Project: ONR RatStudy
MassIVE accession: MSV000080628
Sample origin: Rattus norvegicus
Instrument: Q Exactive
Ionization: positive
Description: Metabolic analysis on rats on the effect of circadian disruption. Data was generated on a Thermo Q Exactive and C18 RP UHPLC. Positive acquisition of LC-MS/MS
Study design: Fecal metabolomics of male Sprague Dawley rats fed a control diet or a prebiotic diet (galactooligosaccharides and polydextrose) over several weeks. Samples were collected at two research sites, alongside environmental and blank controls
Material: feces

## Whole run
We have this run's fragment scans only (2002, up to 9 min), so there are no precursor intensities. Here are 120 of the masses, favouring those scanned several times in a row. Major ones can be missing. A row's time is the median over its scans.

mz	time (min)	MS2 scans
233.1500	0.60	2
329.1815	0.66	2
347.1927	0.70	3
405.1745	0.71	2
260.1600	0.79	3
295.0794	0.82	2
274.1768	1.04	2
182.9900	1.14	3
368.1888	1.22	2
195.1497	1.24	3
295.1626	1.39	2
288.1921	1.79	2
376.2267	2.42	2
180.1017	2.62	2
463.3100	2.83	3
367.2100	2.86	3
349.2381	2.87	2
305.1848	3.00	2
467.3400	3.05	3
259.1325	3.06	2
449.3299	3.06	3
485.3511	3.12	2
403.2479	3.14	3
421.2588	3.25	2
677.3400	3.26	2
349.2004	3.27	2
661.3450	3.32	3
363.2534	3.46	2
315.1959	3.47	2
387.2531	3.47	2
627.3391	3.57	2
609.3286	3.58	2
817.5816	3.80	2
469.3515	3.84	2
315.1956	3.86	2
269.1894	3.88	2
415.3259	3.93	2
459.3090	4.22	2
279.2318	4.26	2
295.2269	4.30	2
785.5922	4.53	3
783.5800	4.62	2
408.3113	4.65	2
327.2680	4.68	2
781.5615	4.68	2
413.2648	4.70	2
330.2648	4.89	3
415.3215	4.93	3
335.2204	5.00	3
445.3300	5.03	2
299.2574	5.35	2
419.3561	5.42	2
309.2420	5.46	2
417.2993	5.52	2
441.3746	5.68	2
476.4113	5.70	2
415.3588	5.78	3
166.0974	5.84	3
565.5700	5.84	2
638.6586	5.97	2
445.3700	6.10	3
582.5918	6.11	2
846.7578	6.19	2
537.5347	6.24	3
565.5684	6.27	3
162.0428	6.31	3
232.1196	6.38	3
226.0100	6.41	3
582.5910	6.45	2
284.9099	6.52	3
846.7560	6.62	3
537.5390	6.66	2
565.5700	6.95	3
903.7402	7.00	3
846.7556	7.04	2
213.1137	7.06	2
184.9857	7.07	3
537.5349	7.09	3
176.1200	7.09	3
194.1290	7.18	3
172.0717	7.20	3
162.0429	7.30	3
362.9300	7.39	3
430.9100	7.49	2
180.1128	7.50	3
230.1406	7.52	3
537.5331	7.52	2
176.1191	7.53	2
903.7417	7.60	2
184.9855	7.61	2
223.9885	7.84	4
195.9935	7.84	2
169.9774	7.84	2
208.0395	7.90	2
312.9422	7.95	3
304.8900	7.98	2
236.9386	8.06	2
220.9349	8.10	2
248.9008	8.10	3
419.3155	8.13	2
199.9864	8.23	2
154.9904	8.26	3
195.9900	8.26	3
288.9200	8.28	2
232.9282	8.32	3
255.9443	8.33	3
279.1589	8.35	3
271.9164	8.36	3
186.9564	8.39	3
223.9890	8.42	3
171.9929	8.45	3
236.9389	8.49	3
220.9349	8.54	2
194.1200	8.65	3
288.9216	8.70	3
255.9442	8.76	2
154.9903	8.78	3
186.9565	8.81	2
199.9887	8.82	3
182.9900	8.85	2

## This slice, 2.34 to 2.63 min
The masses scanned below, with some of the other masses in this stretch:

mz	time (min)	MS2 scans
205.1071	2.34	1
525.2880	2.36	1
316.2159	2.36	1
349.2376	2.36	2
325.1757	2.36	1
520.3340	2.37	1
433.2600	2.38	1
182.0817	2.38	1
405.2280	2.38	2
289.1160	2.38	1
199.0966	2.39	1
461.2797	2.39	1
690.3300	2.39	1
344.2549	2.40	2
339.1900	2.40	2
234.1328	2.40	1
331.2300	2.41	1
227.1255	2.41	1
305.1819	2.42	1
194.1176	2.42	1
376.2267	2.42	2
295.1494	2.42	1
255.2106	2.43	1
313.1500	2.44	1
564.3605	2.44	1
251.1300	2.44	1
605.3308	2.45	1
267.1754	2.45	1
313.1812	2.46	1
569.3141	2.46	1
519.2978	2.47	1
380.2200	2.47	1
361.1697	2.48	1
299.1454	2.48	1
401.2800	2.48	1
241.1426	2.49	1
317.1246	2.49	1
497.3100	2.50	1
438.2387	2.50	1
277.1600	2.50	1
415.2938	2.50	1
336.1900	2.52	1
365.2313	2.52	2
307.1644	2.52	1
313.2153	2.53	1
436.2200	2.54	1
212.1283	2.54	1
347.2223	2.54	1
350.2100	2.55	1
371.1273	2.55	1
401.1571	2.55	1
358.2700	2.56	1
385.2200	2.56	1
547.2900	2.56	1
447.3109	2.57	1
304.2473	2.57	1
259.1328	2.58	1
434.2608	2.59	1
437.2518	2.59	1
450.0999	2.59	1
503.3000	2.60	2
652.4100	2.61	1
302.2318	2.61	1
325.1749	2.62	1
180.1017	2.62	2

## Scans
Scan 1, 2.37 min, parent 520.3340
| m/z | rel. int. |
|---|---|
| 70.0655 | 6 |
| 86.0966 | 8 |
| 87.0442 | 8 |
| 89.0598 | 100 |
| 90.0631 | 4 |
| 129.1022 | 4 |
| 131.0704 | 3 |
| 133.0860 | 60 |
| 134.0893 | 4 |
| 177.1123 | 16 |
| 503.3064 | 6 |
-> The ion is C22H50NO12+. Class: Organooxygen compounds.
Fragment ions: 87.0442: C4H7O2+ | 89.0598: C4H9O2+ | 177.1123: C8H17O4+ | 503.3064: C22H47O12+

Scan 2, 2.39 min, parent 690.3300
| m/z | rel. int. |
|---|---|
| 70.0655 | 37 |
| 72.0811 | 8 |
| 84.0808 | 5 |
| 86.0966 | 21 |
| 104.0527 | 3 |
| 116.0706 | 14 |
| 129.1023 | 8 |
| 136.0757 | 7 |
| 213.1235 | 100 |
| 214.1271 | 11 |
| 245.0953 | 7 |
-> Fragments with one fitting formula: 116.0706 C5H10NO2+, 86.0966 C5H12N+, 84.0808 C5H10N+, 72.0811 C4H10N+, 70.0655 C4H8N+. Possible markers: 86.0966 (leucine or isoleucine immonium), 70.0655 (proline immonium).

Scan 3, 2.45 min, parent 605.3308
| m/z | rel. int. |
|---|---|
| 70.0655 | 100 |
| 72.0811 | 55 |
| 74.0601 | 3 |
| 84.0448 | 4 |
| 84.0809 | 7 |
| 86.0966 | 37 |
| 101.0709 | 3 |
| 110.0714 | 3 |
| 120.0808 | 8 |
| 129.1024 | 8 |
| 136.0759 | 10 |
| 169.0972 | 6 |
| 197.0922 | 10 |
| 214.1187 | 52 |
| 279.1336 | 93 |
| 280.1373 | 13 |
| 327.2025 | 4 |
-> C29H45N6O8+; most likely C29H44N6O8 as [M+H]+. No structure assigned. Class: Polypeptides.
Fragment ions: 70.0655: C4H8N+ | 72.0811: C4H10N+ | 84.0809: C5H10N+ | 86.0966: C5H12N+ | 120.0808: C8H10N+ | 129.1024: C6H13N2O+ | 136.0759: C8H10NO+ | 169.0972: C8H13N2O2+ | 197.0922: C9H13N2O3+ | 214.1187: C9H16N3O3+ | 279.1336: C14H19N2O4+

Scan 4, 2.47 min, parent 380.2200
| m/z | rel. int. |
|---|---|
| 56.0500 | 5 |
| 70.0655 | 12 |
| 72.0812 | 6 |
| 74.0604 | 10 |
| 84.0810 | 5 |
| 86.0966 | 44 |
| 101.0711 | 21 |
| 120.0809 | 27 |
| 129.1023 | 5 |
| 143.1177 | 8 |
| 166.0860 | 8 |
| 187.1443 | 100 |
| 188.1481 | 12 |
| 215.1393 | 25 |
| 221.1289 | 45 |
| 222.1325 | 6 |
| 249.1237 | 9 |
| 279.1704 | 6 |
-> C19H30N3O5+; most likely C19H29N3O5 as [M+H]+. No structure assigned. Class: Polypeptides.
Fragment ions: 56.0500: C3H6N+ | 70.0655: C4H8N+ | 72.0812: C4H10N+ | 74.0604: C3H8NO+ | 84.0810: C5H10N+ | 86.0966: C5H12N+ | 101.0711: C4H9N2O+ | 120.0809: C8H10N+ | 129.1023: C6H13N2O+ | 143.1177: C7H15N2O+ | 166.0860: C9H12NO2+ | 187.1443: C9H19N2O2+ | 215.1393: C10H19N2O3+ | 221.1289: C12H17N2O2+ | 249.1237: C13H17N2O3+ | 279.1704: C15H23N2O3+
Candidates for C19H29N3O5 [M+H]+, with the chance of each: Thr-Ile-Phe, CCC(C)C(NC(=O)C(N)C(C)O)C(=O)NC(Cc1ccccc1)C(=O)O 44% | Thr-Leu-Phe, CC(C)CC(NC(=O)C(N)C(C)O)C(=O)NC(Cc1ccccc1)C(=O)O 7% | none of these 49%

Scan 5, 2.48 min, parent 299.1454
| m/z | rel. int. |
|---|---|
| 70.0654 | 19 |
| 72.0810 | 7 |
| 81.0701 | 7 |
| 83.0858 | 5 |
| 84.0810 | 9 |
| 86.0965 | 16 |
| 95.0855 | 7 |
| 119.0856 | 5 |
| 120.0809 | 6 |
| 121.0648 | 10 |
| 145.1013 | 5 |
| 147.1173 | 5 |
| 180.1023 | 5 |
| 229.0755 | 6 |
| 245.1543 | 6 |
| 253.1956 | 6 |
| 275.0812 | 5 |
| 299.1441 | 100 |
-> Fragments with one fitting formula: 147.1173 C11H15+, 145.1013 C11H13+, 119.0856 C9H11+, 95.0855 C7H11+, 86.0965 C5H12N+, 84.0810 C5H10N+, 83.0858 C6H11+, 81.0701 C6H9+, 72.0810 C4H10N+, 70.0654 C4H8N+. Possible markers: 86.0965 (leucine or isoleucine immonium), 84.0810 (lysine or pipecolate immonium), 70.0654 (proline immonium).

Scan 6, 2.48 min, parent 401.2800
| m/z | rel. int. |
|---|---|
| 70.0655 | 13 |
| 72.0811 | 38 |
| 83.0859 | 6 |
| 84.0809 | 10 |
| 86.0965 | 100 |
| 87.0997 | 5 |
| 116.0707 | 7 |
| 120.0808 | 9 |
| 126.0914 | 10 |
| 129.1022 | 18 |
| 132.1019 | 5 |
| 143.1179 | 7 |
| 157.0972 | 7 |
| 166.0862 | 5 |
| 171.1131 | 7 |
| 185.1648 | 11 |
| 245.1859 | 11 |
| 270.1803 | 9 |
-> Tentative formulas, best first: C24H37N2O3+ 0.61. The first would be C24H36N2O3 as [M+H]+. Under C24H37N2O3+: fragment formulas: 245.1859 C12H25N2O3+, 185.1648 C10H21N2O+, 171.1131 C8H15N2O2+, 166.0862 C9H12NO2+, 157.0972 C7H13N2O2+, 143.1179 C7H15N2O+, 132.1019 C6H14NO2+, 129.1022 C6H13N2O+, 126.0914 C7H12NO+, 120.0808 C8H10N+, 116.0707 C5H10NO2+, 86.0965 C5H12N+, 84.0809 C5H10N+, 83.0859 C6H11+, 72.0811 C4H10N+, 70.0655 C4H8N+.

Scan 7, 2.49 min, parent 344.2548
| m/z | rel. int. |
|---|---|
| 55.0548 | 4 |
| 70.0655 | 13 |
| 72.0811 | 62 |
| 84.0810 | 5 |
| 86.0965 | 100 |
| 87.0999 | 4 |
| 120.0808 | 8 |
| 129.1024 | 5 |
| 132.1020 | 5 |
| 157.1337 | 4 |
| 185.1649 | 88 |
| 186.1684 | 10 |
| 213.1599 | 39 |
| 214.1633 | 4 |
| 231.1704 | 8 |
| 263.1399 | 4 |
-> C17H34N3O4+; most likely C17H33N3O4 as [M+H]+. No structure assigned. Class: Polypeptides.
Fragment ions: 55.0548: C4H7+ | 70.0655: C4H8N+ | 72.0811: C4H10N+ | 84.0810: C5H10N+ | 86.0965: C5H12N+ | 120.0808: C8H10N+ | 129.1024: C6H13N2O+ | 132.1020: C6H14NO2+ | 157.1337: C8H17N2O+ | 185.1649: C10H21N2O+ | 213.1599: C11H21N2O2+ | 231.1704: C11H23N2O3+
Candidates for C17H33N3O4 [M+H]+, with the chance of each: Val-Ile-Ile, CCC(C)C(NC(=O)C(NC(=O)C(N)C(C)C)C(C)CC)C(=O)O 6% | Val-Ile-Leu, CCC(C)C(NC(=O)C(N)C(C)C)C(=O)NC(CC(C)C)C(=O)O 4% | Val-Leu-Ile, CCC(C)C(NC(=O)C(CC(C)C)NC(=O)C(N)C(C)C)C(=O)O 3% | none of these 87%

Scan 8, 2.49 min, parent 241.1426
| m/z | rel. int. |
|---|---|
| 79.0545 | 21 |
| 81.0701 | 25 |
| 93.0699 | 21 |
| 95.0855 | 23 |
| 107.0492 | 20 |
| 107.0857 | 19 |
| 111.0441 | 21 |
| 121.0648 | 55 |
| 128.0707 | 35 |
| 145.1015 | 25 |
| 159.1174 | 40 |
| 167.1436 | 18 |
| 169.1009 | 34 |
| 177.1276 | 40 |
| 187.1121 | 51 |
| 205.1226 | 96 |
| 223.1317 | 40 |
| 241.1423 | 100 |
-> Losses from the precursor: H2O to 223.1317, 2 H2O to 205.1226, 3 H2O to 187.1121, CH2O2 + H2O to 177.1276. Fragments with one fitting formula: 167.1436 C11H19O+, 107.0857 C8H11+, 95.0855 C7H11+, 93.0699 C7H9+, 81.0701 C6H9+, 79.0545 C6H7+.

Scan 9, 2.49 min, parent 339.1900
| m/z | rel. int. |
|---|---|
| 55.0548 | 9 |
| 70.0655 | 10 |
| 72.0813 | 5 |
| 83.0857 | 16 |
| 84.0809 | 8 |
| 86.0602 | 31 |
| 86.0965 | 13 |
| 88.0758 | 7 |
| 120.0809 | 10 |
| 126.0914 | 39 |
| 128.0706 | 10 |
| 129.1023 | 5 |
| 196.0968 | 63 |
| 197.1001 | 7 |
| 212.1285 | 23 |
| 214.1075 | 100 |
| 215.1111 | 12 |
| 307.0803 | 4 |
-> Tentative formulas, best first: C17H27N2O5+ 0.65. Under C17H27N2O5+: fragment formulas: 214.1075 C10H16NO4+, 212.1285 C11H18NO3+, 196.0968 C10H14NO3+, 129.1023 C6H13N2O+, 128.0706 C6H10NO2+, 126.0914 C7H12NO+, 120.0809 C8H10N+, 88.0758 C4H10NO+, 86.0965 C5H12N+, 86.0602 C4H8NO+, 84.0809 C5H10N+, 83.0857 C6H11+, 72.0813 C4H10N+, 70.0655 C4H8N+, 55.0548 C4H7+.

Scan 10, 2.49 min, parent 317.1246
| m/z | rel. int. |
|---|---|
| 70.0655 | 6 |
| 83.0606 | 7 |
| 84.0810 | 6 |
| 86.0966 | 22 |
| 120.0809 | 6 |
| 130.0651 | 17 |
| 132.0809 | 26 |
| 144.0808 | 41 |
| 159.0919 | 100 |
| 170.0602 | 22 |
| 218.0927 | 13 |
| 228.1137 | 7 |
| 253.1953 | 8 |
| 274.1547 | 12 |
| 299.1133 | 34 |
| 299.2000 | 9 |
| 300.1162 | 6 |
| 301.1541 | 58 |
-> Ion formula probably C15H17N4O4+.
Fragment ions: 70.0655: C4H8N+ | 83.0606: C4H7N2+ | 84.0810: C5H10N+ | 86.0966: C5H12N+ | 120.0809: C8H10N+ | 130.0651: C9H8N+ | 132.0809: C9H10N+ | 144.0808: C10H10N+ | 159.0919: C10H11N2+ | 170.0602: C11H8NO+ | 218.0927: C11H12N3O2+ | 228.1137: C13H14N3O+ | 299.1133: C15H15N4O3+

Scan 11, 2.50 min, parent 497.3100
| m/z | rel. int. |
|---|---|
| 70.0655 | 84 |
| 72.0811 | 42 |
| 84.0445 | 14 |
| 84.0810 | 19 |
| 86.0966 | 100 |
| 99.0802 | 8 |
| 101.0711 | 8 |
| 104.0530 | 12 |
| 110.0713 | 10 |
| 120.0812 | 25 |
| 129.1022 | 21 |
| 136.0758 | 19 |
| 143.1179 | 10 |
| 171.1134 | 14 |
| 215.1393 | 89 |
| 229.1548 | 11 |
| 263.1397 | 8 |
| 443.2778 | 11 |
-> Losses from the precursor: 3 H2O to 443.2778. Fragments with one fitting formula: 120.0812 C8H10N+, 101.0711 C4H9N2O+, 86.0966 C5H12N+, 84.0810 C5H10N+, 84.0445 C4H6NO+, 72.0811 C4H10N+, 70.0655 C4H8N+. Possible markers: 120.0812 (phenylalanine immonium), 86.0966 (leucine or isoleucine immonium), 84.0810 (lysine or pipecolate immonium).

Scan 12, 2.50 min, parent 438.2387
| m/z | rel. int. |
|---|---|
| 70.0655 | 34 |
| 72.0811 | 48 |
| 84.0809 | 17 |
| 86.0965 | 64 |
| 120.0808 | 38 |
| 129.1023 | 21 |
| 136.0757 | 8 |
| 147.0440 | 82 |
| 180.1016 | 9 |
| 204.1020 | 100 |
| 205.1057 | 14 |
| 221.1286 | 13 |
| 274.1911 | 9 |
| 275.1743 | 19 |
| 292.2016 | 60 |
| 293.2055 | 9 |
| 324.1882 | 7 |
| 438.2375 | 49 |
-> Tentatively Dicoumaroyl Spermidine, O=C(C=Cc1ccc(O)cc1)NCCCCNCCCNC(=O)C=Cc1ccc(O)cc1 (C25H31N3O4, [M+H]+).
Fragment ions: 70.0655: C4H8N+ | 72.0811: C4H10N+ | 84.0809: C5H10N+ | 86.0965: C5H12N+ | 120.0808: C8H10N+ | 129.1023: C6H13N2O+ | 136.0757: C8H10NO+ | 147.0440: C9H7O2+ | 180.1016: C10H14NO2+ | 204.1020: C12H14NO2+ | 221.1286: C12H17N2O2+ | 274.1911: C16H24N3O+ | 275.1743: C16H23N2O2+ | 292.2016: C16H26N3O2+ | 438.2375: C25H32N3O4+ (precursor)
Candidates for C25H31N3O4 [M+H]+, with the chance of each: Dicoumaroyl Spermidine, O=C(C=Cc1ccc(O)cc1)NCCCCNCCCNC(=O)C=Cc1ccc(O)cc1 66% | O=C1CC(c2ccc(O)cc2)NCCCN(C(=O)C=Cc2ccc(O)cc2)CCCCN1 5% | NCCCNCCCCN(C(=O)C=Cc1ccc(O)cc1)C(=O)C=Cc1ccc(O)cc1 3% | none of these 26%

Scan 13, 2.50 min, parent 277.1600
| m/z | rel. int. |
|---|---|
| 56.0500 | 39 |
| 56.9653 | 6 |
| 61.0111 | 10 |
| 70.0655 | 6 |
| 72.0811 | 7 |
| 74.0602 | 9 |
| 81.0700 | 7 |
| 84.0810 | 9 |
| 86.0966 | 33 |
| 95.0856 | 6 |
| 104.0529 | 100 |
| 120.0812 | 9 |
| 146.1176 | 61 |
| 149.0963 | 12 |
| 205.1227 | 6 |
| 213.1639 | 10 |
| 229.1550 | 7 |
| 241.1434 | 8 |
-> C12H25N2O3S+; most likely C12H24N2O3S as [M+H]+. No structure assigned. Class: Carboxylic acids and derivatives.
Fragment ions: 56.0500: C3H6N+ | 61.0111: C2H5S+ | 70.0655: C4H8N+ | 72.0811: C4H10N+ | 74.0602: C3H8NO+ | 81.0700: C6H9+ | 84.0810: C5H10N+ | 86.0966: C5H12N+ | 95.0856: C7H11+ | 104.0529: C4H10NS+ | 120.0812: C8H10N+ | 146.1176: C7H16NO2+ | 149.0963: C10H13O+ | 229.1550: C11H21N2O3+
Candidates for C12H24N2O3S [M+H]+, with the chance of each: COC(=O)C(CC(C)C)NC(=O)C(N)CCSC (in silico) 18% | none of these 82%

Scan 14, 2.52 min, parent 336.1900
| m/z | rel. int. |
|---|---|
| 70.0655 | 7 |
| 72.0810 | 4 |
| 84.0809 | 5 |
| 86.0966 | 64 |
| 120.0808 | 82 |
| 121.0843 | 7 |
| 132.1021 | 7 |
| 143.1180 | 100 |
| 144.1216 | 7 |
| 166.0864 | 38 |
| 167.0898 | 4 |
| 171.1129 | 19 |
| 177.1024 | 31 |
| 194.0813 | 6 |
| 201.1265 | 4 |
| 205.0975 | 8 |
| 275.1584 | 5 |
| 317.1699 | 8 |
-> [M+H]+ of C17H25N3O4; a weak lead is Gly-Leu-Phe, CC(C)CC(NC(=O)CN)C(=O)NC(Cc1ccccc1)C(=O)O or something close to it.
Fragment ions: 70.0655: C4H8N+ | 84.0809: C5H10N+ | 86.0966: C5H12N+ | 120.0808: C8H10N+ | 132.1021: C6H14NO2+ | 143.1180: C7H15N2O+ | 166.0864: C9H12NO2+ | 171.1129: C8H15N2O2+ | 177.1024: C10H13N2O+ | 194.0813: C10H12NO3+ | 205.0975: C11H13N2O2+
Candidates for C17H25N3O4 [M+H]+, with the chance of each: Gly-Leu-Phe, CC(C)CC(NC(=O)CN)C(=O)NC(Cc1ccccc1)C(=O)O 29% | Gly-Phe-Leu, CC(C)CC(NC(=O)C(Cc1ccccc1)NC(=O)CN)C(=O)O 5% | Gly-Phe-Ile, CCC(C)C(NC(=O)C(Cc1ccccc1)NC(=O)CN)C(=O)O 5% | Gly-Ile-Phe, CCC(C)C(NC(=O)CN)C(=O)NC(Cc1ccccc1)C(=O)O 5% | none of these 56%

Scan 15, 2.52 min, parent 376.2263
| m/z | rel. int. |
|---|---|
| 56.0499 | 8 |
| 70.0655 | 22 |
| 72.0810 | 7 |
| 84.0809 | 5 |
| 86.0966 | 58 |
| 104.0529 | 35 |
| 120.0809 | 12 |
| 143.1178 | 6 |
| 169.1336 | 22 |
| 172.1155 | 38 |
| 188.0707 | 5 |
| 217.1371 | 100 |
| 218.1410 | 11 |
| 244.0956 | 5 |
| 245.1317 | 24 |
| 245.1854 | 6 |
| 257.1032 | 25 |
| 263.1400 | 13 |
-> Ion formula probably C17H34N3O4S+. A better scan would help confirm this.
Fragment ions: 56.0499: C3H6N+ | 70.0655: C4H8N+ | 72.0810: C4H10N+ | 84.0809: C5H10N+ | 86.0966: C5H12N+ | 104.0529: C4H10NS+ | 120.0809: C8H10N+ | 143.1178: C7H15N2O+ | 169.1336: C9H17N2O+ | 172.1155: C9H18NS+ | 188.0707: C11H10NO2+ | 217.1371: C10H21N2OS+ | 245.1317: C11H21N2O2S+ | 245.1854: C12H25N2O3+

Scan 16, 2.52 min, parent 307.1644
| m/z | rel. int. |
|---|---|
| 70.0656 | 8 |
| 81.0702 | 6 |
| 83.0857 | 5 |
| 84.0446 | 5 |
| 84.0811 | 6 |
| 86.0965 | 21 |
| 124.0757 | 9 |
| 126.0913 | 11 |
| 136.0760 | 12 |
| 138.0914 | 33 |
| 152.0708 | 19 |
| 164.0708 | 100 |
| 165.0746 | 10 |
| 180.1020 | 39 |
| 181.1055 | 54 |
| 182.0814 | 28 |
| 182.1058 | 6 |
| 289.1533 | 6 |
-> The ion is C16H23N2O4+. A better scan would help confirm this.
Fragment ions: 70.0656: C4H8N+ | 81.0702: C6H9+ | 83.0857: C6H11+ | 84.0446: C4H6NO+ | 84.0811: C5H10N+ | 86.0965: C5H12N+ | 124.0757: C7H10NO+ | 126.0913: C7H12NO+ | 136.0760: C8H10NO+ | 138.0914: C8H12NO+ | 152.0708: C8H10NO2+ | 164.0708: C9H10NO2+ | 180.1020: C10H14NO2+ | 182.0814: C9H12NO3+ | 289.1533: C16H21N2O3+

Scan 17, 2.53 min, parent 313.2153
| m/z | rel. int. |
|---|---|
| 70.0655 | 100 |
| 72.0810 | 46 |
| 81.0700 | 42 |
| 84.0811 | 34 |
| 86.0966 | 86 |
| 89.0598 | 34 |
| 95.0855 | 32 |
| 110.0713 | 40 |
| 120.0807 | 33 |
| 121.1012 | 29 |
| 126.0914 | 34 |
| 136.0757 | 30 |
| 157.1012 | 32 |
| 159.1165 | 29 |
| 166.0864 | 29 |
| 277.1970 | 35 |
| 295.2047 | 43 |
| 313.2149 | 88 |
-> Losses from the precursor: H2O to 295.2047. Fragments with one fitting formula: 159.1165 C12H15+, 157.1012 C12H13+, 120.0807 C8H10N+, 95.0855 C7H11+, 89.0598 C4H9O2+, 86.0966 C5H12N+, 84.0811 C5H10N+, 81.0700 C6H9+, 72.0810 C4H10N+, 70.0655 C4H8N+. Possible markers: 120.0807 (phenylalanine immonium), 89.0598 (polyethylene glycol unit), 86.0966 (leucine or isoleucine immonium).

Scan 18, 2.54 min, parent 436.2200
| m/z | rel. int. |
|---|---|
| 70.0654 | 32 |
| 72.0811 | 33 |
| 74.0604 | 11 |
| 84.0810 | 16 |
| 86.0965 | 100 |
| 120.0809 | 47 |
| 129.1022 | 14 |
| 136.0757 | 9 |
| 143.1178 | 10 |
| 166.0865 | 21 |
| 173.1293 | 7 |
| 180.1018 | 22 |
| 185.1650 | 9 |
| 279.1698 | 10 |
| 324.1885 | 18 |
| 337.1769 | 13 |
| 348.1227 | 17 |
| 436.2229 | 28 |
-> Ion formula probably C20H35KN3O5+. Another ion of the same compound would help confirm this.
Fragment ions: 70.0654: C4H8N+ | 72.0811: C4H10N+ | 74.0604: C3H8NO+ | 84.0810: C5H10N+ | 86.0965: C5H12N+ | 120.0809: C8H10N+ | 129.1022: C6H13N2O+ | 136.0757: C8H10NO+ | 143.1178: C7H15N2O+ | 166.0865: C9H12NO2+ | 173.1293: C8H17N2O2+ | 180.1018: C10H14NO2+ | 185.1650: C10H21N2O+ | 279.1698: C15H23N2O3+ | 348.1227: C16H23KNO5+ | 436.2229: C20H35KN3O5+ (precursor)

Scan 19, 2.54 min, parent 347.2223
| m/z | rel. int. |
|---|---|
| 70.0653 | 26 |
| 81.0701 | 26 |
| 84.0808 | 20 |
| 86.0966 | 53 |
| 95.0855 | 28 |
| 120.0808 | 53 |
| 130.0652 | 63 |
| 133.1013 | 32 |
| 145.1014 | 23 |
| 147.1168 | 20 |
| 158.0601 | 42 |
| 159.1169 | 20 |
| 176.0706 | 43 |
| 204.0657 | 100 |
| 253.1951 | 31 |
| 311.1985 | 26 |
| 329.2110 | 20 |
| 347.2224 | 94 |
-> Losses from the precursor: H2O to 329.2110. Fragments with one fitting formula: 159.1169 C12H15+, 147.1168 C11H15+, 145.1014 C11H13+, 130.0652 C9H8N+, 120.0808 C8H10N+, 95.0855 C7H11+, 86.0966 C5H12N+, 84.0808 C5H10N+, 81.0701 C6H9+, 70.0653 C4H8N+. Possible markers: 130.0652 (indole methylene), 120.0808 (phenylalanine immonium), 86.0966 (leucine or isoleucine immonium).

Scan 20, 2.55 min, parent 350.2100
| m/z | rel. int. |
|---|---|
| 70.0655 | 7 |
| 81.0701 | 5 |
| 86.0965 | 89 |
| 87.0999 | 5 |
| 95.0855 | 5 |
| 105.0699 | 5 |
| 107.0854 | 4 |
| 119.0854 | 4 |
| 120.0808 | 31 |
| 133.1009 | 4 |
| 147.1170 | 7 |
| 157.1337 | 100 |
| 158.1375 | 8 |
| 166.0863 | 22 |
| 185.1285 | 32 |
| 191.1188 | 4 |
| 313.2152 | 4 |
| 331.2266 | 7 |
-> C18H28N3O4+; most likely C18H27N3O4 as [M+H]+. No structure assigned. Class: Polypeptides.
Fragment ions: 70.0655: C4H8N+ | 81.0701: C6H9+ | 86.0965: C5H12N+ | 95.0855: C7H11+ | 105.0699: C8H9+ | 107.0854: C8H11+ | 120.0808: C8H10N+ | 147.1170: C11H15+ | 157.1337: C8H17N2O+ | 166.0863: C9H12NO2+ | 185.1285: C9H17N2O2+ | 191.1188: C11H15N2O+
Candidates for C18H27N3O4 [M+H]+, with the chance of each: Ala-Ile-Phe, CCC(C)C(NC(=O)C(C)N)C(=O)NC(Cc1ccccc1)C(=O)O 8% | Leu-Ala-Phe, CC(C)CC(N)C(=O)NC(C)C(=O)NC(Cc1ccccc1)C(=O)O 5% | none of these 87%

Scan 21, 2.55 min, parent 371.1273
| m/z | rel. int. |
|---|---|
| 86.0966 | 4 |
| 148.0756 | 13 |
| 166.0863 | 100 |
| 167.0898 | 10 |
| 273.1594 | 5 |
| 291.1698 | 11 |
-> Losses from the precursor: SO3 to 291.1698. Tentative formulas, best first: C16H23N2O6S+ 0.45.

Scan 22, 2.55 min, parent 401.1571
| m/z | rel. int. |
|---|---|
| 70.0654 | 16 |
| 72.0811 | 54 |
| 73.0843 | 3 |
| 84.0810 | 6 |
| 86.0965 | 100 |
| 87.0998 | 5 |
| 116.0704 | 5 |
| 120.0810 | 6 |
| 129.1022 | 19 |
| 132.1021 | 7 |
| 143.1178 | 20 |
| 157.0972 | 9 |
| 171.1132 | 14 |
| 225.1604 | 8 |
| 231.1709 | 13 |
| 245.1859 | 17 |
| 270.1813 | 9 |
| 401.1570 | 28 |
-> Fragments with one fitting formula: 120.0810 C8H10N+, 116.0704 C5H10NO2+, 86.0965 C5H12N+, 84.0810 C5H10N+, 72.0811 C4H10N+, 70.0654 C4H8N+. Possible markers: 86.0965 (leucine or isoleucine immonium), 70.0654 (proline immonium).

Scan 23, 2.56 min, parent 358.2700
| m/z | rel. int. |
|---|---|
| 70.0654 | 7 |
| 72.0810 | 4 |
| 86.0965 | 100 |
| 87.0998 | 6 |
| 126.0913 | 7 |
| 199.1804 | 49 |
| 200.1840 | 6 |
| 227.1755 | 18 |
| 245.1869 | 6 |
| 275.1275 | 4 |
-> C18H36N3O4+; most likely C18H35N3O4 as [M+H]+. No structure assigned.
Fragment ions: 70.0654: C4H8N+ | 86.0965: C5H12N+ | 126.0913: C7H12NO+ | 199.1804: C11H23N2O+ | 227.1755: C12H23N2O2+ | 245.1869: C12H25N2O3+
Candidates for C18H35N3O4 [M+H]+, with the chance of each: Leu-leu-leu, CC(C)CC(N)C(=O)NC(CC(C)C)C(=O)NC(CC(C)C)C(=O)O 15% | Ile-Ile-Ile, CCC(C)C(N)C(=O)NC(C(=O)NC(C(=O)O)C(C)CC)C(C)CC 4% | none of these 81%

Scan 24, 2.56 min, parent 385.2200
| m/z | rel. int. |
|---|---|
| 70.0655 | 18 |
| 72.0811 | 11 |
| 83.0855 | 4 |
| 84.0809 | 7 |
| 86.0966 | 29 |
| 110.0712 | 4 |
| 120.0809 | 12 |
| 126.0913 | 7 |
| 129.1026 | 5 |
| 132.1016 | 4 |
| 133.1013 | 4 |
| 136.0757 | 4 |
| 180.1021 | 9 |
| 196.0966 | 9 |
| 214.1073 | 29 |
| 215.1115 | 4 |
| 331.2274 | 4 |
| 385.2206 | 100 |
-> Fragments with one fitting formula: 129.1026 C6H13N2O+, 120.0809 C8H10N+, 110.0712 C5H8N3+, 86.0966 C5H12N+, 84.0809 C5H10N+, 83.0855 C6H11+, 72.0811 C4H10N+, 70.0655 C4H8N+. Possible markers: 120.0809 (phenylalanine immonium), 86.0966 (leucine or isoleucine immonium), 84.0809 (lysine or pipecolate immonium). Tentative formulas, best first: C16H29N6O5+ 0.14.

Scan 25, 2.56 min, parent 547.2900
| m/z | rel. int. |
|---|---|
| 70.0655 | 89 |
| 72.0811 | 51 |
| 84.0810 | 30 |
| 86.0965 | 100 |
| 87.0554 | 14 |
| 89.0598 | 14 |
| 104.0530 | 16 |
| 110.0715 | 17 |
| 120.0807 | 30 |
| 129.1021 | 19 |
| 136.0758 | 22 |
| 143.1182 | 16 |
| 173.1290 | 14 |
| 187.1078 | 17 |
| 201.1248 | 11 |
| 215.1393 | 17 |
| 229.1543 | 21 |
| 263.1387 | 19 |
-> Fragments with one fitting formula: 120.0807 C8H10N+, 89.0598 C4H9O2+, 87.0554 C3H7N2O+, 86.0965 C5H12N+, 84.0810 C5H10N+, 72.0811 C4H10N+, 70.0655 C4H8N+. Possible markers: 120.0807 (phenylalanine immonium), 86.0965 (leucine or isoleucine immonium), 84.0810 (lysine or pipecolate immonium).

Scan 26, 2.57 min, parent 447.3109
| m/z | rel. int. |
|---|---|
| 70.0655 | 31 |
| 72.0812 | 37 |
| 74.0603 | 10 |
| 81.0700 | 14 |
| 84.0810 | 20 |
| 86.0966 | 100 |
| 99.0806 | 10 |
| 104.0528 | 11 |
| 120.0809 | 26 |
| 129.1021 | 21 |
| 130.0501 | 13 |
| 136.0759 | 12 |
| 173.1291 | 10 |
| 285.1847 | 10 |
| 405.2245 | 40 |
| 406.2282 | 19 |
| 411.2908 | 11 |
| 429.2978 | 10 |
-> Losses from the precursor: 2 H2O to 411.2908. Fragments with one fitting formula: 130.0501 C5H8NO3+, 120.0809 C8H10N+, 86.0966 C5H12N+, 84.0810 C5H10N+, 81.0700 C6H9+, 74.0603 C3H8NO+, 72.0812 C4H10N+, 70.0655 C4H8N+. Possible markers: 120.0809 (phenylalanine immonium), 86.0966 (leucine or isoleucine immonium), 84.0810 (lysine or pipecolate immonium).

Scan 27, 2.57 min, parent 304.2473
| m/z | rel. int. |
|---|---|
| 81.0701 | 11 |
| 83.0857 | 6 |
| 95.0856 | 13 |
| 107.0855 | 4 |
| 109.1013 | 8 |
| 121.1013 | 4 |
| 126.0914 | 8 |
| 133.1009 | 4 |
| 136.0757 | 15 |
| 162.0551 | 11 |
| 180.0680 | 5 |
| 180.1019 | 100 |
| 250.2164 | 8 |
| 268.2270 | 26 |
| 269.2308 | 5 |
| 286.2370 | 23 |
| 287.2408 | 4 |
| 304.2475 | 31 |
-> Ion formula probably C16H34NO4+.

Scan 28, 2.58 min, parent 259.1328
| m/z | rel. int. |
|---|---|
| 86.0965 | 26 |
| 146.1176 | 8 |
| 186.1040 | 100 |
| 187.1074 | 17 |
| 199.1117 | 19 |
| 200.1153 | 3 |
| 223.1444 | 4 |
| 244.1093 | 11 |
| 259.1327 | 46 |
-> Losses from the precursor: C2H4O2 to 199.1117. Fragments with one fitting formula: 86.0965 C5H12N+. Possible markers: 86.0965 (leucine or isoleucine immonium).

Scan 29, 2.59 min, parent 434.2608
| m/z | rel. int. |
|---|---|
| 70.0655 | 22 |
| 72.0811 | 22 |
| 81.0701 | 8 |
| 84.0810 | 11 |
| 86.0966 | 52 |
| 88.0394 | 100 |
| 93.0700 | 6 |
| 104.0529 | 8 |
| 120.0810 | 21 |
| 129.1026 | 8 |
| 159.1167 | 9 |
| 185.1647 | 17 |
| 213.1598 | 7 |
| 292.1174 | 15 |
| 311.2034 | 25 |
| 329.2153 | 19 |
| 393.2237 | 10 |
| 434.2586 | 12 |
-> Ion formula probably C21H37N3NaO5+. Another ion of the same compound would help confirm this.
Fragment ions: 70.0655: C4H8N+ | 72.0811: C4H10N+ | 81.0701: C6H9+ | 84.0810: C5H10N+ | 86.0966: C5H12N+ | 88.0394: C3H6NO2+ | 93.0700: C7H9+ | 120.0810: C8H10N+ | 129.1026: C6H13N2O+ | 159.1167: C12H15+ | 185.1647: C10H21N2O+ | 213.1598: C11H21N2O2+ | 292.1174: C13H19NNaO5+ | 434.2586: C21H37N3NaO5+ (precursor)

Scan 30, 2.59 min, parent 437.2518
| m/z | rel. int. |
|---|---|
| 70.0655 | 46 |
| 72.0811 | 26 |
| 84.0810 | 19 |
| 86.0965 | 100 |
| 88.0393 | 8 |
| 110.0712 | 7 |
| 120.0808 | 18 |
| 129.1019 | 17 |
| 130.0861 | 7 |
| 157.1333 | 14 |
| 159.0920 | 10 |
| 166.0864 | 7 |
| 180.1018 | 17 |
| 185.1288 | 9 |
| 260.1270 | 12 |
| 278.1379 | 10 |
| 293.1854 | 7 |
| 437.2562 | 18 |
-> Fragments with one fitting formula: 159.0920 C10H11N2+, 120.0808 C8H10N+, 110.0712 C5H8N3+, 88.0393 C3H6NO2+, 86.0965 C5H12N+, 84.0810 C5H10N+, 72.0811 C4H10N+, 70.0655 C4H8N+. Possible markers: 120.0808 (phenylalanine immonium), 86.0965 (leucine or isoleucine immonium), 84.0810 (lysine or pipecolate immonium).

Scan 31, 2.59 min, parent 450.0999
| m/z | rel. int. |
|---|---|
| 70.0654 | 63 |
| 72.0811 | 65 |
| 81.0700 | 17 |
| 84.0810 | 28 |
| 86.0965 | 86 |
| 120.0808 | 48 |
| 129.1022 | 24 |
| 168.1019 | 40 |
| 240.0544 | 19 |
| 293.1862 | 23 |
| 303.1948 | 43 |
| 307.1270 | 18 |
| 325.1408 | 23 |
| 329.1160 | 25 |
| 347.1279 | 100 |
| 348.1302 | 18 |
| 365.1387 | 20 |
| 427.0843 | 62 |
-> Fragments with one fitting formula: 120.0808 C8H10N+, 86.0965 C5H12N+, 84.0810 C5H10N+, 81.0700 C6H9+, 72.0811 C4H10N+, 70.0654 C4H8N+. Possible markers: 120.0808 (phenylalanine immonium), 86.0965 (leucine or isoleucine immonium), 84.0810 (lysine or pipecolate immonium). Tentative formulas, best first: C19H26ClKN3O3S+ 0.37.

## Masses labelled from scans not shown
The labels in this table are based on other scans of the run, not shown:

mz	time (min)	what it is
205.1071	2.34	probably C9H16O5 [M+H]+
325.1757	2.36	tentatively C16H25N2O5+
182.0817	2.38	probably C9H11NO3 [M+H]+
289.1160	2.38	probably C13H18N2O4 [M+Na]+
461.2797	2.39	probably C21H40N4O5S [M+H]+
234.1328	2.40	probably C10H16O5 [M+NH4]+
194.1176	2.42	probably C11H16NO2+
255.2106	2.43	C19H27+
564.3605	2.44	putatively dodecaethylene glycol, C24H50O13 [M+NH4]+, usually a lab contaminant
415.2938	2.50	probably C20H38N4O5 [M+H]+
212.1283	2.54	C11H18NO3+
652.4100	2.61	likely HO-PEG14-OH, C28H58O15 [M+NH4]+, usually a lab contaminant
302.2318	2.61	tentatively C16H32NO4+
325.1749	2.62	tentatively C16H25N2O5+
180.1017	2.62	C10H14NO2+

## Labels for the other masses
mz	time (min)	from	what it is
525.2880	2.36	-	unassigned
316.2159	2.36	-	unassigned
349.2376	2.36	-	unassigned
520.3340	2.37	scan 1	C22H50NO12+
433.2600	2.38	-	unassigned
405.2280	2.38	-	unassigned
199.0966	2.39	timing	probably [M+H-H2O]+ of the molecule that gives 234.1328 (C10H16O5)
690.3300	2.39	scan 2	unassigned
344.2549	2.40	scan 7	probably C17H33N3O4 [M+H]+
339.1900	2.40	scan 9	unassigned
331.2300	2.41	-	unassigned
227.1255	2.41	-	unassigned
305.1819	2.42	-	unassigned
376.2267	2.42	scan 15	tentatively C17H34N3O4S+
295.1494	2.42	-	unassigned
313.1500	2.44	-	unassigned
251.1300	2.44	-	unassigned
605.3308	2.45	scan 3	probably C29H44N6O8 [M+H]+
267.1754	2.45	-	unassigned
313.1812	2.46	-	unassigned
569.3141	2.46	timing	probably [M+Na]+ of the molecule that gives 564.3605 (putatively dodecaethylene glycol), usually a lab contaminant
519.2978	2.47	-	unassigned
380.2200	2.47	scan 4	probably C19H29N3O5 [M+H]+
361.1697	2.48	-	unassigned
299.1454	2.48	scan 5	unassigned
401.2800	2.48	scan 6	unassigned
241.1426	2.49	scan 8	unassigned
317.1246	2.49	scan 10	tentatively C15H17N4O4+
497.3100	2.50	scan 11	unassigned
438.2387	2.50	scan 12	tentatively Dicoumaroyl Spermidine, C25H31N3O4 [M+H]+
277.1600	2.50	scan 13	probably C12H24N2O3S [M+H]+
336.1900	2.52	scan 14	tentatively Gly-Leu-Phe or an isomer, C17H25N3O4 [M+H]+
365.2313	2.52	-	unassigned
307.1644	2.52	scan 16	probably C16H23N2O4+
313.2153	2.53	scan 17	unassigned
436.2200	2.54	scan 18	tentatively C20H35KN3O5+
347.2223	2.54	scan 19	unassigned
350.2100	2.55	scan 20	probably C18H27N3O4 [M+H]+
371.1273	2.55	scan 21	unassigned
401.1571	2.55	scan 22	unassigned
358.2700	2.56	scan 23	probably C18H35N3O4 [M+H]+
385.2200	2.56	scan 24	unassigned
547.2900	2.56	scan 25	unassigned
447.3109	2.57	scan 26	unassigned
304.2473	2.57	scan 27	tentatively C16H34NO4+
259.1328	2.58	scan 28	unassigned
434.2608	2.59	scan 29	tentatively C21H37N3NaO5+
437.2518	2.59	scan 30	unassigned
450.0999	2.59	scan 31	unassigned
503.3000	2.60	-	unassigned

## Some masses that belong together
- At 2.40 min, 2 masses probably come from one molecule, C10H16O5: 234.1328 [M+NH4]+ and 199.0966 [M+H-H2O]+.
- At 2.44 min, 2 masses probably come from one molecule, putatively dodecaethylene glycol (C24H50O13), usually a lab contaminant: 564.3605 [M+NH4]+ and 569.3141 [M+Na]+.